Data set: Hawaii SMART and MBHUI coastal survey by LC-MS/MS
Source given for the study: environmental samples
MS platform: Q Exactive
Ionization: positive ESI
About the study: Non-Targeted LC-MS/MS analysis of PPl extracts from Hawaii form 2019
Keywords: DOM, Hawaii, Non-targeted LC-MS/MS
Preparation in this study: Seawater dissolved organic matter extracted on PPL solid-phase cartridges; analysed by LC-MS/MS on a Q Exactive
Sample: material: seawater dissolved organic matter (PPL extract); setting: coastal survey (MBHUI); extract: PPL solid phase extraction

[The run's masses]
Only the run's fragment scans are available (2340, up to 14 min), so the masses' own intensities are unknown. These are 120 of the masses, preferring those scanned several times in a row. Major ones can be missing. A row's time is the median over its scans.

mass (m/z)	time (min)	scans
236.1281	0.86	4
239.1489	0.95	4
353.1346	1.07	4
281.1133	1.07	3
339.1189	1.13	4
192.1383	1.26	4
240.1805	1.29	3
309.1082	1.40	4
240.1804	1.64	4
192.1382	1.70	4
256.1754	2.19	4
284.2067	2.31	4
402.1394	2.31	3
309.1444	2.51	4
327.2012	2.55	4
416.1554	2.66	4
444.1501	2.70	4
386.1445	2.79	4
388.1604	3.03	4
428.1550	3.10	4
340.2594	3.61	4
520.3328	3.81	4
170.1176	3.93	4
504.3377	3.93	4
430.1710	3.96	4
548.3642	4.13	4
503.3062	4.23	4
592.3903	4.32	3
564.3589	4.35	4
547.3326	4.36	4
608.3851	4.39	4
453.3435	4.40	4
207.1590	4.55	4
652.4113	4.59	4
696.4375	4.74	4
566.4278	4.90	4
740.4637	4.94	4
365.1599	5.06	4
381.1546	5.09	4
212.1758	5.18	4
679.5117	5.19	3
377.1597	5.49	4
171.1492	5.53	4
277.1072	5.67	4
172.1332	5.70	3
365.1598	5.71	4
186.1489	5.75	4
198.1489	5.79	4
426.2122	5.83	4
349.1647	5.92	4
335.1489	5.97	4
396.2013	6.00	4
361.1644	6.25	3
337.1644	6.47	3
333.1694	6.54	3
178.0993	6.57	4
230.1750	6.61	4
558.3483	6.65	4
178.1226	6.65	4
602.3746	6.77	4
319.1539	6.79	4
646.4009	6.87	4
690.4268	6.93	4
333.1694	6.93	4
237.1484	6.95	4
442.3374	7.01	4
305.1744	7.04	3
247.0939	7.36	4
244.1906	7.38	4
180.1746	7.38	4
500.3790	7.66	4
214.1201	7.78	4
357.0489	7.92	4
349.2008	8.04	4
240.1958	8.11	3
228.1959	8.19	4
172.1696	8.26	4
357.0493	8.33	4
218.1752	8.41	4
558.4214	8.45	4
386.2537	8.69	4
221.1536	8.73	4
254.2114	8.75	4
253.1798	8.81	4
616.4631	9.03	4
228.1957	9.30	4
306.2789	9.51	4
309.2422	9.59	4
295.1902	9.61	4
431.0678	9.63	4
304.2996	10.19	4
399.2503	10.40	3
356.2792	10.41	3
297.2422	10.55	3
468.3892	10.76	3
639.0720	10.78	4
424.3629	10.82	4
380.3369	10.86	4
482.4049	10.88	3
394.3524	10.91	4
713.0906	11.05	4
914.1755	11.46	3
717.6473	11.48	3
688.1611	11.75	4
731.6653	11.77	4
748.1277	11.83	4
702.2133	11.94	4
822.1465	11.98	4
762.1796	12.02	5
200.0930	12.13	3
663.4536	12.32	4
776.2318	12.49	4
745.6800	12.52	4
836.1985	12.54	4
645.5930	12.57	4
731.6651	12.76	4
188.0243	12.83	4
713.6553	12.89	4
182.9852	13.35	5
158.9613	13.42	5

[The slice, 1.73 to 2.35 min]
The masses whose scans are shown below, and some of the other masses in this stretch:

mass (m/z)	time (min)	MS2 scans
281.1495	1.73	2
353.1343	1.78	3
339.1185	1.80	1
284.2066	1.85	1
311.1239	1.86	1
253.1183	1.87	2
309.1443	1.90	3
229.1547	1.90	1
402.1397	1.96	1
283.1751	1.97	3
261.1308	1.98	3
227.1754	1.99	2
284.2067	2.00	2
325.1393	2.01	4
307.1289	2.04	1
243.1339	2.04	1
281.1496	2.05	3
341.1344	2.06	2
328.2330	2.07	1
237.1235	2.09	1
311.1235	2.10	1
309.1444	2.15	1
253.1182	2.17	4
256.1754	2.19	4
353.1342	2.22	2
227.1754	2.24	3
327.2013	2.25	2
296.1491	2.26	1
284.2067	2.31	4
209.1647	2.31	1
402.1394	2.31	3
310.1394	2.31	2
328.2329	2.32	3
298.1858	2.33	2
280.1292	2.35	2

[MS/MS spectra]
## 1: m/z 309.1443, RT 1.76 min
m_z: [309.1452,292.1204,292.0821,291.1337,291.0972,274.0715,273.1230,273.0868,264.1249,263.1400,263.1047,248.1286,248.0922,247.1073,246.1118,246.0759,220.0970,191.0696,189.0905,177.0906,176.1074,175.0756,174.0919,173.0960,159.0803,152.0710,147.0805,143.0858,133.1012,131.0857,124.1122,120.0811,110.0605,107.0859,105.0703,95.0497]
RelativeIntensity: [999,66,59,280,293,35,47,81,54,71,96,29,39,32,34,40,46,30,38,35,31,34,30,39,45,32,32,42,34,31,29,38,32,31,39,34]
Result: Composition C15H21N2O5+; not identified further. (p = 0.99).
Assigned peaks:
- 309.1452 C15H21N2O5+ (precursor)
- 291.1337 C15H19N2O4+
- 263.1400 C14H19N2O3+
- 248.1286 C14H18NO3+
- 248.0922 C13H14NO4+
- 246.0759 C13H12NO4+
- 220.0970 C12H14NO3+
- 189.0905 C12H13O2+
- 177.0906 C11H13O2+
- 176.1074 C11H14NO+
- 175.0756 C11H11O2+
- 174.0919 C11H12NO+
- 173.0960 C12H13O+
- 159.0803 C11H11O+
- 152.0710 C8H10NO2+
- 147.0805 C10H11O+
- 143.0858 C11H11+
- 133.1012 C10H13+
- 131.0857 C10H11+
- 124.1122 C8H14N+
- 120.0811 C8H10N+
- 110.0605 C6H8NO+
- 107.0859 C8H11+
- 105.0703 C8H9+
- 95.0497 C6H7O+

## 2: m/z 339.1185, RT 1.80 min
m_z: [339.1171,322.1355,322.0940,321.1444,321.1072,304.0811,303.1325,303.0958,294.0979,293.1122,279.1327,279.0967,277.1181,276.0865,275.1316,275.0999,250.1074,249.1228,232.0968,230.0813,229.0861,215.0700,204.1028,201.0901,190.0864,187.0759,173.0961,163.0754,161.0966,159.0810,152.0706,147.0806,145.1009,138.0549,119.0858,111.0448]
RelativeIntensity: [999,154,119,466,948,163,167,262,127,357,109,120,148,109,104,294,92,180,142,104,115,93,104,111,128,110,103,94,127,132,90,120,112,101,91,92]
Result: Losses from the precursor: NH3 to 322.0940, CH3NO to 294.0979. By mass alone: 173.0961 C12H13O+, 152.0706 C8H10NO2+, 147.0806 C10H11O+, 138.0549 C7H8NO2+, 119.0858 C9H11+, 111.0448 C6H7O2+.

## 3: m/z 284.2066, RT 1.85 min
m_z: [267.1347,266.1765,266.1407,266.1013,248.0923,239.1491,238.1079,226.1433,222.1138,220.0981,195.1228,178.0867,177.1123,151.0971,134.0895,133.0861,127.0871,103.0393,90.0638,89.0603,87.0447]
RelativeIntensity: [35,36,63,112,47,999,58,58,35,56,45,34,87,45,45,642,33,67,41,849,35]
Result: [M+NH4]+ of C12H26O6; best candidate, uncertain: 3,6,9,12,15-Pentaoxaheptadecan-1-ol, CCOCCOCCOCCOCCOCCO. (p = 0.52).
Assigned peaks:
- 239.1491 C10H23O6+
- 195.1228 C8H19O5+
- 151.0971 C6H15O4+
- 133.0861 C6H13O3+
- 103.0393 C4H7O3+
- 89.0603 C4H9O2+
Possible structures for C12H26O6 [M+NH4]+ (probability):
- 3,6,9,12,15-Pentaoxaheptadecan-1-ol, CCOCCOCCOCCOCCOCCO (0.52)
- not listed (0.48)

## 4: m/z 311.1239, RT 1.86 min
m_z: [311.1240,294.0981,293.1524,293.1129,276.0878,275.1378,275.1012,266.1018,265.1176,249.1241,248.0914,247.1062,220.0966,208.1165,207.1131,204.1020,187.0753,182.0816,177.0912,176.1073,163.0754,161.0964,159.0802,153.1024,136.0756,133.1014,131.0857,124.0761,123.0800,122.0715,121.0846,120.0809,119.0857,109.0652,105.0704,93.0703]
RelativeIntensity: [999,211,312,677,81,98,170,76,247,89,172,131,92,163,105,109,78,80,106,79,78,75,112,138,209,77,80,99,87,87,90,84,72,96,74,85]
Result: Composition C14H19N2O6+; not identified further. (p = 1.00).
Assigned peaks:
- 311.1240 C14H19N2O6+ (precursor)
- 294.0981 C14H16NO6+
- 276.0878 C14H14NO5+
- 249.1241 C13H17N2O3+
- 248.0914 C13H14NO4+
- 220.0966 C12H14NO3+
- 207.1131 C11H15N2O2+
- 204.1020 C12H14NO2+
- 187.0753 C12H11O2+
- 182.0816 C9H12NO3+
- 177.0912 C11H13O2+
- 176.1073 C11H14NO+
- 163.0754 C10H11O2+
- 161.0964 C11H13O+
- 159.0802 C11H11O+
- 153.1024 C8H13N2O+
- 136.0756 C8H10NO+
- 133.1014 C10H13+
- 131.0857 C10H11+
- 124.0761 C7H10NO+
- 123.0800 C8H11O+
- 120.0809 C8H10N+
- 119.0857 C9H11+
- 109.0652 C7H9O+
- 105.0704 C8H9+
- 93.0703 C7H9+

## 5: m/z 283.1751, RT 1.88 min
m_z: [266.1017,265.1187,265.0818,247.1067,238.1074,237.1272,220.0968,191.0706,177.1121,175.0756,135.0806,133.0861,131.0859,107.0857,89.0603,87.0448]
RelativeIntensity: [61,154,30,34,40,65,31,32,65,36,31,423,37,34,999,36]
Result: Likely Hexaethylene glycol, OCCOCCOCCOCCOCCOCCO (C12H26O7, [M+H]+). (p = 0.80).
Assigned peaks:
- 177.1121 C8H17O4+ (piece *CCOCCOCCOCCO)
- 133.0861 C6H13O3+ (piece *CCOCCOCCO)
- 89.0603 C4H9O2+ (piece *CCOCCO)
Possible structures for C12H26O7 [M+H]+ (probability):
- Hexaethylene glycol, OCCOCCOCCOCCOCCOCCO (0.80)
- not listed (0.20)

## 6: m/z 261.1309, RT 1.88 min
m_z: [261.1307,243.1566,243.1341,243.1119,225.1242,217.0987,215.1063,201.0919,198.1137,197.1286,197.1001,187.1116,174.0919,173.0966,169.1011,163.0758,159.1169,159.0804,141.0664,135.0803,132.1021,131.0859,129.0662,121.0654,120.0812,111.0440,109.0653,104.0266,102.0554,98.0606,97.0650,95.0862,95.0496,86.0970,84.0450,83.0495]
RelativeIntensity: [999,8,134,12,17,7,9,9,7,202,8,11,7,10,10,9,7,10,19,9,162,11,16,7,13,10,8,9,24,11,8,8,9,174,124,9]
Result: By mass alone: 159.0804 C11H11O+, 141.0664 C6H9N2O2+, 132.1021 C6H14NO2+, 131.0859 C10H11+, 129.0662 C5H9N2O2+, 120.0812 C8H10N+, 102.0554 C4H8NO2+, 98.0606 C5H8NO+, 86.0970 C5H12N+, 84.0450 C4H6NO+.

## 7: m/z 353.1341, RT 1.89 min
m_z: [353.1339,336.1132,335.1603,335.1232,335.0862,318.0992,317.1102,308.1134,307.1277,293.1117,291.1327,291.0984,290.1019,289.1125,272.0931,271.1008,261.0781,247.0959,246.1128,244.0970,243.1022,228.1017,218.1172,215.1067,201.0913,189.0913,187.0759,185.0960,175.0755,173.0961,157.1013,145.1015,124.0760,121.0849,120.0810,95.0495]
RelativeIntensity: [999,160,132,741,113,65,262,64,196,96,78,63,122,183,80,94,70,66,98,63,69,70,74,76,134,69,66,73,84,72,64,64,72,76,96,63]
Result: Best ion formula, uncertain: C16H21N2O7+.

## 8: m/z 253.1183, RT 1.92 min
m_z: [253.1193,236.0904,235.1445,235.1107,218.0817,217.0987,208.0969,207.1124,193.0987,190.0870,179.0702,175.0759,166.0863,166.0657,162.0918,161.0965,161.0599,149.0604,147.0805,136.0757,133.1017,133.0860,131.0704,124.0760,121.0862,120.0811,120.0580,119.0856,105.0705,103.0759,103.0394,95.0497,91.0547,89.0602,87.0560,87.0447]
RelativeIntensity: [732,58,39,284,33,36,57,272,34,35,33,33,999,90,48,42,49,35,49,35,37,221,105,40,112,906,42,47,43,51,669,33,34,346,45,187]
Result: Tentatively Ser-phe, NC(CO)C(=O)NC(Cc1ccccc1)C(=O)O or a related isomer (C12H16N2O4, [M+H]+). (p = 0.57).
Assigned peaks:
- 253.1193 C12H17N2O4+ (precursor)
- 208.0969 C11H14NO3+
- 207.1124 C11H15N2O2+
- 166.0863 C9H12NO2+
- 162.0918 C10H12NO+
- 161.0965 C11H13O+
- 161.0599 C10H9O2+
- 147.0805 C10H11O+
- 133.0860 C6H13O3+
- 131.0704 C6H11O3+
- 120.0811 C8H10N+
- 119.0856 C9H11+
- 105.0705 C8H9+
- 103.0759 C5H11O2+
- 103.0394 C4H7O3+
- 89.0602 C4H9O2+
- 87.0560 C3H7N2O+
- 87.0447 C4H7O2+

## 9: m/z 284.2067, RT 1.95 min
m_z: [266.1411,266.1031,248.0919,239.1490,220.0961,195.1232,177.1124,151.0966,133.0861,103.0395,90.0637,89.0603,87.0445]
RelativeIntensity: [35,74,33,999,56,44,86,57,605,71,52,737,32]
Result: [M+NH4]+ of C12H26O6; best candidate, uncertain: 3,6,9,12,15-Pentaoxaheptadecan-1-ol, CCOCCOCCOCCOCCOCCO. (p = 0.53).
Assigned peaks:
- 239.1490 C10H23O6+
- 195.1232 C8H19O5+
- 151.0966 C6H15O4+
- 133.0861 C6H13O3+
- 103.0395 C4H7O3+
- 89.0603 C4H9O2+
Possible structures for C12H26O6 [M+NH4]+ (probability):
- 3,6,9,12,15-Pentaoxaheptadecan-1-ol, CCOCCOCCOCCOCCOCCO (0.53)
- not listed (0.47)

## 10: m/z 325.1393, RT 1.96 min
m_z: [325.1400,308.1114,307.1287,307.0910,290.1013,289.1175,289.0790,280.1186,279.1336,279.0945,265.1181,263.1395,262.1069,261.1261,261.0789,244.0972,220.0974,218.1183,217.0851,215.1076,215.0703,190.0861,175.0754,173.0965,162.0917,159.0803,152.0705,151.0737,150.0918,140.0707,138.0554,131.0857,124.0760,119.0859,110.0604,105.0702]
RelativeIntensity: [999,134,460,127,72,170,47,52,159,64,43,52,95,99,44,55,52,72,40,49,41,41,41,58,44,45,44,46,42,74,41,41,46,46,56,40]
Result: Composition C15H21N2O6+; not identified further.

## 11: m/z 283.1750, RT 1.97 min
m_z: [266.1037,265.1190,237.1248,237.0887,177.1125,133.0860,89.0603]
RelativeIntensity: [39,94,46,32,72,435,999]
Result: Likely Hexaethylene glycol, OCCOCCOCCOCCOCCOCCO (C12H26O7, [M+H]+). (p = 0.82).
Assigned peaks:
- 177.1125 C8H17O4+ (piece *CCOCCOCCOCCO)
- 133.0860 C6H13O3+ (piece *CCOCCOCCO)
- 89.0603 C4H9O2+ (piece *CCOCCO)
Possible structures for C12H26O7 [M+H]+ (probability):
- Hexaethylene glycol, OCCOCCOCCOCCOCCOCCO (0.82)
- not listed (0.18)

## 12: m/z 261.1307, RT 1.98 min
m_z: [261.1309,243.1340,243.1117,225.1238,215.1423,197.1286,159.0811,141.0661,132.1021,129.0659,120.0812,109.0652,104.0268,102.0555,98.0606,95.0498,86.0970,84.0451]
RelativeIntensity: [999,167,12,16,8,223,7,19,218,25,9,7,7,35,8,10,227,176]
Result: By mass alone: 141.0661 C6H9N2O2+, 132.1021 C6H14NO2+, 129.0659 C5H9N2O2+.

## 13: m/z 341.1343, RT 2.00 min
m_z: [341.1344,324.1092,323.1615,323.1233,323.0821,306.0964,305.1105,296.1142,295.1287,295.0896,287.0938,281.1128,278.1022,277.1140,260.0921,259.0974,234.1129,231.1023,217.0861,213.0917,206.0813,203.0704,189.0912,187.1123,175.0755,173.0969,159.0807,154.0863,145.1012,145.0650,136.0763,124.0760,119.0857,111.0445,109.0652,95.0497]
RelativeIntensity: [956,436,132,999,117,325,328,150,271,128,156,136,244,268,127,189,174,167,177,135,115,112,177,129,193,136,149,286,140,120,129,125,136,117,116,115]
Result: Composition C15H21N2O7+; not identified further. (p = 0.95).
Assigned peaks:
- 341.1344 C15H21N2O7+ (precursor)
- 324.1092 C15H18NO7+
- 296.1142 C14H18NO6+
- 295.1287 C14H19N2O5+
- 278.1022 C14H16NO5+
- 260.0921 C14H14NO4+
- 234.1129 C13H16NO3+
- 231.1023 C14H15O3+
- 217.0861 C13H13O3+
- 213.0917 C14H13O2+
- 206.0813 C11H12NO3+
- 203.0704 C12H11O3+
- 189.0912 C12H13O2+
- 187.1123 C13H15O+
- 175.0755 C11H11O2+
- 173.0969 C12H13O+
- 159.0807 C11H11O+
- 154.0863 C8H12NO2+
- 145.1012 C11H13+
- 145.0650 C10H9O+
- 136.0763 C8H10NO+
- 124.0760 C7H10NO+
- 119.0857 C9H11+
- 111.0445 C6H7O2+
- 109.0652 C7H9O+
- 95.0497 C6H7O+

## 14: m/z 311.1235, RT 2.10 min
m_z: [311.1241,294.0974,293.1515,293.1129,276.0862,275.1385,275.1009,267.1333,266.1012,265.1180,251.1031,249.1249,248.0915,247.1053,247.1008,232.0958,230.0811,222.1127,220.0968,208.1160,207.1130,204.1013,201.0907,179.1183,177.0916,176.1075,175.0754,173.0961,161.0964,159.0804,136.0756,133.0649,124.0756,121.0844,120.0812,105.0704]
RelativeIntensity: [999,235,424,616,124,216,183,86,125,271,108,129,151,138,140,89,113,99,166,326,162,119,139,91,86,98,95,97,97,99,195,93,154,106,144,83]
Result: Composition C14H19N2O6+; not identified further. (p = 1.00).
Assigned peaks:
- 311.1241 C14H19N2O6+ (precursor)
- 294.0974 C14H16NO6+
- 265.1180 C13H17N2O4+
- 251.1031 C12H15N2O4+
- 249.1249 C13H17N2O3+
- 248.0915 C13H14NO4+
- 230.0811 C13H12NO3+
- 222.1127 C12H16NO3+
- 220.0968 C12H14NO3+
- 207.1130 C11H15N2O2+
- 201.0907 C13H13O2+
- 179.1183 C10H15N2O+
- 177.0916 C11H13O2+
- 176.1075 C11H14NO+
- 175.0754 C11H11O2+
- 173.0961 C12H13O+
- 161.0964 C11H13O+
- 159.0804 C11H11O+
- 136.0756 C8H10NO+
- 133.0649 C9H9O+
- 124.0756 C7H10NO+
- 120.0812 C8H10N+
- 105.0704 C8H9+

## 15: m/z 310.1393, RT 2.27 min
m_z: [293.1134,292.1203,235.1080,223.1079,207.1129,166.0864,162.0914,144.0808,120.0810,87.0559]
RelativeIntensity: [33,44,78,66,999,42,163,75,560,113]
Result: Likely Ser-Phe-Gly, NC(CO)C(=O)NC(Cc1ccccc1)C(=O)NCC(=O)O or a close isomer (C14H19N3O5, [M+H]+). (p = 0.72).
Assigned peaks:
- 235.1080 C12H15N2O3+
- 223.1079 C11H15N2O3+
- 207.1129 C11H15N2O2+
- 166.0864 C9H12NO2+
- 162.0914 C10H12NO+
- 144.0808 C10H10N+
- 120.0810 C8H10N+
- 87.0559 C3H7N2O+

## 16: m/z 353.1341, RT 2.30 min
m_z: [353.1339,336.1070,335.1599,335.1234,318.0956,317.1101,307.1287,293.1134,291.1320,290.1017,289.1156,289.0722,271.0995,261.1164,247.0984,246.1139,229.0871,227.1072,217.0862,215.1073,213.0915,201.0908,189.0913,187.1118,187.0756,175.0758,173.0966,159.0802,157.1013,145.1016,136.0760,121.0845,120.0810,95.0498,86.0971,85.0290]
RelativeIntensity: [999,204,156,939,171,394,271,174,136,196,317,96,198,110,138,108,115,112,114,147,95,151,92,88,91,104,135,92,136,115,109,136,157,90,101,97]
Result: Best ion formula, uncertain: C16H21N2O7+.

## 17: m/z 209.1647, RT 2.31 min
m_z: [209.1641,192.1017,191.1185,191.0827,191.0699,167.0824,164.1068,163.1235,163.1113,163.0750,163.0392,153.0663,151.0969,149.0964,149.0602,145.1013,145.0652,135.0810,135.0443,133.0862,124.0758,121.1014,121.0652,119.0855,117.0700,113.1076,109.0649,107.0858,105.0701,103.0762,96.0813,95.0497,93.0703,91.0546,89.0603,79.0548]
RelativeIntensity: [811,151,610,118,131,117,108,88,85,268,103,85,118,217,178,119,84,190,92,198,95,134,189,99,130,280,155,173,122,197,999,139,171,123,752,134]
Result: Best ion formula, uncertain: C12H21N2O+. (p = 0.88).
Assigned peaks:
- 209.1641 C12H21N2O+ (precursor)
- 164.1068 C10H14NO+
- 163.1235 C10H15N2+
- 163.1113 C11H15O+
- 149.0964 C10H13O+
- 145.1013 C11H13+
- 135.0810 C9H11O+
- 124.0758 C7H10NO+
- 121.1014 C9H13+
- 121.0652 C8H9O+
- 119.0855 C9H11+
- 117.0700 C9H9+
- 113.1076 C6H13N2+
- 109.0649 C7H9O+
- 107.0858 C8H11+
- 105.0701 C8H9+
- 96.0813 C6H10N+
- 95.0497 C6H7O+
- 93.0703 C7H9+
- 91.0546 C7H7+
- 79.0548 C6H7+

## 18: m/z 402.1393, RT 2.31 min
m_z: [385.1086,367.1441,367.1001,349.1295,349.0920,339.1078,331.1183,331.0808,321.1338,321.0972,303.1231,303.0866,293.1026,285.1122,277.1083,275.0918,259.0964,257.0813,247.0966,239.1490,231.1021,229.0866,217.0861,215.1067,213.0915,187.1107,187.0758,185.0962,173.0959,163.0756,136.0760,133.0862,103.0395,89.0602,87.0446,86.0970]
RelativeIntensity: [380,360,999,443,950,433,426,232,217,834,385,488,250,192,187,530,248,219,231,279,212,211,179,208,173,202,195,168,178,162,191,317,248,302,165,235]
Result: Likely metal adduct ion. (p = 0.60)

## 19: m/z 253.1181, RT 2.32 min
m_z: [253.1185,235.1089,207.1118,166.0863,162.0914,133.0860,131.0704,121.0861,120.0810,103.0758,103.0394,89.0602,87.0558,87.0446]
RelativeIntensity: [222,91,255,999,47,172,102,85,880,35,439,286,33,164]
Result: Likely Ser-phe, NC(CO)C(=O)NC(Cc1ccccc1)C(=O)O or a close isomer (C12H16N2O4, [M+H]+). (p = 0.87).
Assigned peaks:
- 253.1185 C12H17N2O4+ (precursor)
- 235.1089 C12H15N2O3+
- 166.0863 C9H12NO2+
- 162.0914 C10H12NO+
- 133.0860 C6H13O3+
- 131.0704 C6H11O3+
- 120.0810 C8H10N+
- 103.0394 C4H7O3+
- 89.0602 C4H9O2+
- 87.0446 C4H7O2+

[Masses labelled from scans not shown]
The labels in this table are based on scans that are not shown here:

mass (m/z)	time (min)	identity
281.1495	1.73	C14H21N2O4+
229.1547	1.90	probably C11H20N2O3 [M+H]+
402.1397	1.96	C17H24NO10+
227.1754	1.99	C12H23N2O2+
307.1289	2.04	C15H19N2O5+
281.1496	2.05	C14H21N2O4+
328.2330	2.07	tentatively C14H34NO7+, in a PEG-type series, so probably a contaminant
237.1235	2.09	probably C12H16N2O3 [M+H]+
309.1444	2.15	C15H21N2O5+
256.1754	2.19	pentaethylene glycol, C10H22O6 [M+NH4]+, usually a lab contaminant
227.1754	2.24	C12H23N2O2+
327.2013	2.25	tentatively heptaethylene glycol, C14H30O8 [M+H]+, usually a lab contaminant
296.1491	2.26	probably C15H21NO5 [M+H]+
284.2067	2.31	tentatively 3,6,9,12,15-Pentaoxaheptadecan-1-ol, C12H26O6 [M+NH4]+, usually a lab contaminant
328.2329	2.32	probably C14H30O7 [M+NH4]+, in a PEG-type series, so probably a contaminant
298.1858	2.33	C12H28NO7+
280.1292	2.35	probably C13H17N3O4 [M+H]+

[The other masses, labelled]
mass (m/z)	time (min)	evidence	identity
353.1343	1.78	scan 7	tentatively C16H21N2O7+
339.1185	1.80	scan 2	unknown
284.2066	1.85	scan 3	tentatively 3,6,9,12,15-Pentaoxaheptadecan-1-ol, C12H26O6 [M+NH4]+, usually a lab contaminant
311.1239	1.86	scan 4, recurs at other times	C14H19N2O6+ (perhaps background, or a peak's tail)
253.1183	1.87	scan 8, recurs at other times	tentatively Ser-phe or an isomer, C12H16N2O4 [M+H]+ (perhaps background, or a peak's tail)
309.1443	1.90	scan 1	C15H21N2O5+
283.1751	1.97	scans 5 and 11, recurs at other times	likely Hexaethylene glycol, C12H26O7 [M+H]+, usually a lab contaminant (perhaps background, or a peak's tail)
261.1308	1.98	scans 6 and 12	unknown
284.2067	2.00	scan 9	tentatively 3,6,9,12,15-Pentaoxaheptadecan-1-ol, C12H26O6 [M+NH4]+, usually a lab contaminant
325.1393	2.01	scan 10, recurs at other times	probably C15H21N2O6+ (perhaps background, or a peak's tail)
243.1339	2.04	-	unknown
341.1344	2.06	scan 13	C15H21N2O7+
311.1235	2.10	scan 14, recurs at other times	C14H19N2O6+ (perhaps background, or a peak's tail)
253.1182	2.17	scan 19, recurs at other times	likely Ser-phe or an isomer, C12H16N2O4 [M+H]+ (perhaps background, or a peak's tail)
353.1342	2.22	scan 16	tentatively C16H21N2O7+
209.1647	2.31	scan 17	tentatively C12H21N2O+
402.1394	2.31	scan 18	probably a metal adduct ion
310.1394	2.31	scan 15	likely Ser-Phe-Gly or an isomer, C14H19N3O5 [M+H]+